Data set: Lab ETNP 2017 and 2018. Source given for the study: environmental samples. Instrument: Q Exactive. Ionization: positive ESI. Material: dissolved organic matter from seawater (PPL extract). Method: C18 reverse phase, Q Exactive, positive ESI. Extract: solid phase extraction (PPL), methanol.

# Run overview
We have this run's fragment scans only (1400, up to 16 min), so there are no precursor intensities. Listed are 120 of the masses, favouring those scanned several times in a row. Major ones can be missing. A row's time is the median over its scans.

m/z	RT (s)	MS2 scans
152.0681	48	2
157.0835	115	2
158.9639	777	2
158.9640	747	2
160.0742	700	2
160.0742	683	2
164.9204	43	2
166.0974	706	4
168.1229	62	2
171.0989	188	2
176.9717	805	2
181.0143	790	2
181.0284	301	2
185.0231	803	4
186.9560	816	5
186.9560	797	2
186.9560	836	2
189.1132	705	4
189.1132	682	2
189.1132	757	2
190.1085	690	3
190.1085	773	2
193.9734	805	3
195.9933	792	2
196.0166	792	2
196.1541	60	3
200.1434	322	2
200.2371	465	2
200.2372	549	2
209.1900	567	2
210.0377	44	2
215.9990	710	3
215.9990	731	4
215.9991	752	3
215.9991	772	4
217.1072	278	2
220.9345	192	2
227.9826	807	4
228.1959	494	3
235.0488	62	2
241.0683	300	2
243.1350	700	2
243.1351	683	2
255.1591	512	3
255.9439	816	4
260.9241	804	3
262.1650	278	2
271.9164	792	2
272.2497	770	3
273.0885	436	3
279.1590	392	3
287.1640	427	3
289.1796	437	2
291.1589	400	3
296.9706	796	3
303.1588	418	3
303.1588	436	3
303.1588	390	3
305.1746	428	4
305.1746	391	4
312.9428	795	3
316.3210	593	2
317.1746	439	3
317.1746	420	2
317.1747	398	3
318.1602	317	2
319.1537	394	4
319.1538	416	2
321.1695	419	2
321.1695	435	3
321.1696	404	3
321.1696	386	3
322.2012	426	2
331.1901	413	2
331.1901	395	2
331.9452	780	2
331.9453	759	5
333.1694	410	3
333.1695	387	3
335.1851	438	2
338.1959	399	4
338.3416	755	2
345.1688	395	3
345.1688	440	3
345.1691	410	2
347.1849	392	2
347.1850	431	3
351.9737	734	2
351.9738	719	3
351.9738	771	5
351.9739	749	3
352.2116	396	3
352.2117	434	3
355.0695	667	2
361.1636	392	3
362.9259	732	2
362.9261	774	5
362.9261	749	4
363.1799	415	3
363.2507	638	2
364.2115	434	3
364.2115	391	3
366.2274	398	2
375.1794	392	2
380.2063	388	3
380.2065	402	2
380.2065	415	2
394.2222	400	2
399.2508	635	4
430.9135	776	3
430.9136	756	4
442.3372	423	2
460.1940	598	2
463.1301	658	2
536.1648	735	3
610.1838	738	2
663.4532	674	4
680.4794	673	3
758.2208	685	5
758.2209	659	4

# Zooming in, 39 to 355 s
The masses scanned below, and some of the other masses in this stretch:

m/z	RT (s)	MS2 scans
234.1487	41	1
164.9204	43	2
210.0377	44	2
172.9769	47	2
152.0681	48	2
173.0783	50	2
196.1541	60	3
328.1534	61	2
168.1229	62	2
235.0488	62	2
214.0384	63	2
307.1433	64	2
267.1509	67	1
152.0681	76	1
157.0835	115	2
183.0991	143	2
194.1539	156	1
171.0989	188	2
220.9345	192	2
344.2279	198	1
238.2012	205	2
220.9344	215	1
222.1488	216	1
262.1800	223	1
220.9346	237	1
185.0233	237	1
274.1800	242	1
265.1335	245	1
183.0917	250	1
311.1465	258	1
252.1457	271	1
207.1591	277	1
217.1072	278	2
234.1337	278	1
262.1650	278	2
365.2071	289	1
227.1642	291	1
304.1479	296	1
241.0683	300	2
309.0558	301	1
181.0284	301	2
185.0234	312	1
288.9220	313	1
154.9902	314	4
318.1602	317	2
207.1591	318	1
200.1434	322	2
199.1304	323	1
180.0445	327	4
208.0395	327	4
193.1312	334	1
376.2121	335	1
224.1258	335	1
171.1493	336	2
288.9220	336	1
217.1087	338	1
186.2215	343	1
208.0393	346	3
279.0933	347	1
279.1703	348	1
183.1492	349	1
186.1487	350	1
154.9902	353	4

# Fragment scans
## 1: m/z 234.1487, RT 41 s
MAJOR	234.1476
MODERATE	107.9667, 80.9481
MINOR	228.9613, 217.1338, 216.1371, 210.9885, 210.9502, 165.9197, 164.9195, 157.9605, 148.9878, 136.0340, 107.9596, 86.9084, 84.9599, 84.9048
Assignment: Ion formula C14H20NO2+; adduct and structure open. This scan alone may not settle the call.

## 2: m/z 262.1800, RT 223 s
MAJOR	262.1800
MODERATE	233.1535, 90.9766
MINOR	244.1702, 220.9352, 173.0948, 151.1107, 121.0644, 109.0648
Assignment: Tentative composition C16H24NO2+.

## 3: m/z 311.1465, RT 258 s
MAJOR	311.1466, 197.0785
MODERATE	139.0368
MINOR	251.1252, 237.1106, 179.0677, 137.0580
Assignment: Likely formula C14H24O6 ([M+Na]+, ion C14H24NaO6+).
Annotated peaks: 137.0580: C6H10NaO2+; 139.0368: C5H8NaO3+; 179.0677: C8H12NaO3+; 197.0785: C8H14NaO4+; 237.1106: C11H18NaO4+ (loss of C3H6O2); 251.1252: C12H20NaO4+ (loss of C2H4O2); 311.1466: C14H24NaO6+ precursor

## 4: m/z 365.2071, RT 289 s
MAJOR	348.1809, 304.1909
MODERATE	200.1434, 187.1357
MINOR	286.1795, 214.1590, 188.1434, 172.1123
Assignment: Ion formula C19H29N2O5+; adduct and structure open.
Annotated peaks: 172.1123: C12H14N+; 187.1357: C13H17N+•; 188.1434: C13H18N+; 200.1434: C14H18N+; 214.1590: C15H20N+; 286.1795: C18H24NO2+ (loss of CH5NO3); 304.1909: C18H26NO3+ (loss of CH3NO2); 348.1809: C19H26NO5+ (loss of NH3)

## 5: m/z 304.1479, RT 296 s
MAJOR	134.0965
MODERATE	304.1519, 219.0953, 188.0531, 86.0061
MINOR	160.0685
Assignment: Likely formula C16H21N3OS ([M+H]+, ion C16H22N3OS+).
Annotated peaks: 86.0061: C3H4NS+; 134.0965: C9H12N+; 188.0531: C11H10NS+; 219.0953: C12H15N2S+ (loss of C4H7NO)
Candidates for C16H21N3OS [M+H]+, with the chance of each: CNC(C)C(=O)N(C)C(Cc1ccccc1)c1nccs1 (in silico), p=0.11; none of these, p=0.89

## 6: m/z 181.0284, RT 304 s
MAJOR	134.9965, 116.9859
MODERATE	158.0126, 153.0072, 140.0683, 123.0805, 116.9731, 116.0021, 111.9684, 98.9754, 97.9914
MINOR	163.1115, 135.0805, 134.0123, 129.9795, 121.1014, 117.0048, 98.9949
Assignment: Reads as inorganic or metal-containing ion. This scan alone may not settle the call.

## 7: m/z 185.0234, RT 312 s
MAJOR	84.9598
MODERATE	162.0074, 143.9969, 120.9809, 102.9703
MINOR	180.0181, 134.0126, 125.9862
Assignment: Reads as calcium adduct ion (CaC5H9N2O3+).

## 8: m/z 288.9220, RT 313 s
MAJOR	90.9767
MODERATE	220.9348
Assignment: Reads as inorganic or metal-containing ion. This scan alone may not settle the call.

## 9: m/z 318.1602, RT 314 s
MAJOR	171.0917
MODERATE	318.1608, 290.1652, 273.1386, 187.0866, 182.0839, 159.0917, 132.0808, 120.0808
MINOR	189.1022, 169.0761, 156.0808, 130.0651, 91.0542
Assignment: Tentative composition C20H20N3O+.
Annotated peaks: 91.0542: C7H7+; 120.0808: C8H10N+; 130.0651: C9H8N+; 132.0808: C9H10N+; 156.0808: C11H10N+; 159.0917: C10H11N2+; 169.0761: C11H9N2+; 171.0917: C11H11N2+; 182.0839: C12H10N2+•; 187.0866: C11H11N2O+; 189.1022: C11H13N2O+; 273.1386: C19H17N2+ (loss of CH3NO); 290.1652: C19H20N3+ (loss of CO); 318.1608: C20H20N3O+ precursor

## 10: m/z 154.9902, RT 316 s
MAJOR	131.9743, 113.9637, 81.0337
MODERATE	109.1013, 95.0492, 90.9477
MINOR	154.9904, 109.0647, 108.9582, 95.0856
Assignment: Reads as iron adduct ion (FeC4H7N2O+).

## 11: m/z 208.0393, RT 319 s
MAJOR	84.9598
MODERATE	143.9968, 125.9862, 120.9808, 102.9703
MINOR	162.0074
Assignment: Reads as calcium adduct ion (CaC7H10N3O2+).

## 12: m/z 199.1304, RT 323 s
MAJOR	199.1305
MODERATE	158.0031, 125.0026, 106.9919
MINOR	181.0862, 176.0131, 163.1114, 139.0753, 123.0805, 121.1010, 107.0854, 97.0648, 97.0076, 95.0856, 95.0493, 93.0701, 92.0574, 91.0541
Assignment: Tentative composition C9H20NaO3+. Another ion of the same compound would help confirm this.

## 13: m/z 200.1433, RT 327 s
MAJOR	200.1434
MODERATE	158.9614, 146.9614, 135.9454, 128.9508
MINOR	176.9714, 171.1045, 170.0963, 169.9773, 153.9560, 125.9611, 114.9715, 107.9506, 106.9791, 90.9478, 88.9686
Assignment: Reads as inorganic or metal-containing ion.

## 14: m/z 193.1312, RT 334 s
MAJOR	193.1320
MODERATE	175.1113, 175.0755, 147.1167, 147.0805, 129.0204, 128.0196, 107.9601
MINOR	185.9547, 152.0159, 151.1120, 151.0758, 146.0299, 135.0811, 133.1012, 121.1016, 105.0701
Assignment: Tentative composition C9H18N2NaO+. Another ion of the same compound would help confirm this.

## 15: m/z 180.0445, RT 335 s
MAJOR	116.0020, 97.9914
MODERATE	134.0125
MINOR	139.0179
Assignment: Reads as calcium adduct ion (CaC6H10N3O+).

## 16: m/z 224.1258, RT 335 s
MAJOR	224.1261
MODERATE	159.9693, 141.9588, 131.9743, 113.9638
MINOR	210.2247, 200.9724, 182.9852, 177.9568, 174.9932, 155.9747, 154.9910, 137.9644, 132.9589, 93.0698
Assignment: Reads as inorganic or metal-containing ion.

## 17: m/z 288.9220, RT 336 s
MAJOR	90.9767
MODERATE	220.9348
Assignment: Reads as inorganic or metal-containing ion. This scan alone may not settle the call.

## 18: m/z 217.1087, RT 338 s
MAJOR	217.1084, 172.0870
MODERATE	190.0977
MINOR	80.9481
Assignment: Likely formula C11H12N4O ([M+H]+, ion C11H13N4O+).
Annotated peaks: 172.0870: C10H10N3+ (loss of CH3NO); 190.0977: C10H12N3O+ (loss of HCN); 217.1084: C11H13N4O+ precursor

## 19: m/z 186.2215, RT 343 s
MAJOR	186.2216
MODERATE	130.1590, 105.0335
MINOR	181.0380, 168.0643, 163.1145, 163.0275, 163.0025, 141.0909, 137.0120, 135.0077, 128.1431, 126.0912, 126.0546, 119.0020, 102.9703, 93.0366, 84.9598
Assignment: Tentative composition C12H28N+.

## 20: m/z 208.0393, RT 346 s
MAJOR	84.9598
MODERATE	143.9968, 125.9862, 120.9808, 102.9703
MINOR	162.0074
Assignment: Reads as calcium adduct ion (CaC7H10N3O2+).

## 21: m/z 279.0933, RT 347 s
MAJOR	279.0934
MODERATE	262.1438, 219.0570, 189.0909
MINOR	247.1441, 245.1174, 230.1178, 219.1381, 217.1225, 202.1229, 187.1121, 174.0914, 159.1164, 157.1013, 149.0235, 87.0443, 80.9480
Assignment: Tentative composition C18H16OP+. This scan alone may not settle the call.

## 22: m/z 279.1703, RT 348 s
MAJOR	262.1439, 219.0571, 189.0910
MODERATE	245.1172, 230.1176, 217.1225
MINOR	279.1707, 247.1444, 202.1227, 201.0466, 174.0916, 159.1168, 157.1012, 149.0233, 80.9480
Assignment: Tentative composition C15H23N2O3+. Another ion of the same compound would help confirm this.
Annotated peaks: 149.0233: C8H5O3+; 157.1012: C12H13+; 159.1168: C12H15+; 174.0916: C11H12NO+; 189.0910: C12H13O2+ (loss of C3H10N2O); 202.1227: C13H16NO+ (loss of C2H7NO2); 217.1225: C14H17O2+ (loss of CH6N2O); 230.1176: C14H16NO2+; 247.1444: C14H19N2O2+ (loss of CH4O); 262.1439: C15H20NO3+ (loss of NH3); 279.1707: C15H23N2O3+ precursor

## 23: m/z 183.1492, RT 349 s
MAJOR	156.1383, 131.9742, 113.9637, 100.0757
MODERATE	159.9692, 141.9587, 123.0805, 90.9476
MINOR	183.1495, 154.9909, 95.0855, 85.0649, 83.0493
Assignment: Likely formula C10H18N2O ([M+H]+, ion C10H19N2O+). Much of the strong signal is not assigned to this ion.

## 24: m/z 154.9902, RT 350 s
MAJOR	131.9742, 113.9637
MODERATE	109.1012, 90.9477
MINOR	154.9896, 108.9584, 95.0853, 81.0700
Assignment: Reads as iron adduct ion (FeC4H7N2O+).

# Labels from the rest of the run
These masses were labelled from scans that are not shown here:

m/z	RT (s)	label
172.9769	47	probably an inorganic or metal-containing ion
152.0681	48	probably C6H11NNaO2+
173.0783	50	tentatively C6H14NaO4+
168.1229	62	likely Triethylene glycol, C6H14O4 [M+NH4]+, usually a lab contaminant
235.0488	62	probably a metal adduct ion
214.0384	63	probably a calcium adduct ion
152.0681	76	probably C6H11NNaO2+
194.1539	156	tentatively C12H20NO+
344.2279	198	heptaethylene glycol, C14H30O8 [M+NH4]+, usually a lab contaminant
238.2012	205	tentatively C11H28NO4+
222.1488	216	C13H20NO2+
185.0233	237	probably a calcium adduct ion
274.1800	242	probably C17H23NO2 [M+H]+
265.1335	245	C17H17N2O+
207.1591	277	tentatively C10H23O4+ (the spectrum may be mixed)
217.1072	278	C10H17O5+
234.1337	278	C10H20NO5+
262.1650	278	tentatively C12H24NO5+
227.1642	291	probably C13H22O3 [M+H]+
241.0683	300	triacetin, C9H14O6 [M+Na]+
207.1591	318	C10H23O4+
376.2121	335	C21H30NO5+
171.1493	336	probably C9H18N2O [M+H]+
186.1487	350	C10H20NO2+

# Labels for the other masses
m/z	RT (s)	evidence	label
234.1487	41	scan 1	probably C14H20NO2+
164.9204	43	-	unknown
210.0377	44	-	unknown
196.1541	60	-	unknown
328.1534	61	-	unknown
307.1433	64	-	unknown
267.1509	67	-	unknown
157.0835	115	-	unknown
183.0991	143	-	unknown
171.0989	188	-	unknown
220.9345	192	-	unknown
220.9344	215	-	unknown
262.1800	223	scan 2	tentatively C16H24NO2+
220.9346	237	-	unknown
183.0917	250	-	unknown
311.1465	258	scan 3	probably C14H24O6 [M+Na]+
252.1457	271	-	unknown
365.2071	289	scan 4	C19H29N2O5+
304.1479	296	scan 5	probably C16H21N3OS [M+H]+
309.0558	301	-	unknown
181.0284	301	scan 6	probably an inorganic or metal-containing ion
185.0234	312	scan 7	probably a calcium adduct ion
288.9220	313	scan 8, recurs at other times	probably an inorganic or metal-containing ion (perhaps background, or a peak's tail)
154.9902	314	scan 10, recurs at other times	probably an iron adduct ion (perhaps background, or a peak's tail)
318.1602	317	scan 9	tentatively C20H20N3O+
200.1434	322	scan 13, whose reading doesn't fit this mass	unknown
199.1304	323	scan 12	tentatively C9H20NaO3+
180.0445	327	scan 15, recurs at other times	probably a calcium adduct ion (perhaps background, or a peak's tail)
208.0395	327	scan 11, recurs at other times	probably a calcium adduct ion (perhaps background, or a peak's tail)
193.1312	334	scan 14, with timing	probably [M+Na]+ of the molecule that gives 171.1493 (C9H18N2O)
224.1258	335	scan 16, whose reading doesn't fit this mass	unknown
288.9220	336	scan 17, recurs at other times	probably an inorganic or metal-containing ion (perhaps background, or a peak's tail)
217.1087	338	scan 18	probably C11H12N4O [M+H]+
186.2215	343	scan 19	tentatively C12H28N+
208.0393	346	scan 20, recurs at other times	probably a calcium adduct ion (perhaps background, or a peak's tail)
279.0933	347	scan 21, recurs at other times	tentatively C18H16OP+ (perhaps background, or a peak's tail)
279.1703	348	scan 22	tentatively C15H23N2O3+
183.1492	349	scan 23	probably C10H18N2O [M+H]+ (the spectrum may be mixed)
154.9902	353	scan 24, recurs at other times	probably an iron adduct ion (perhaps background, or a peak's tail)

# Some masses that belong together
- At 336 s, 2 masses probably come from one molecule, C9H18N2O: 171.1493 [M+H]+ and 193.1312 [M+Na]+.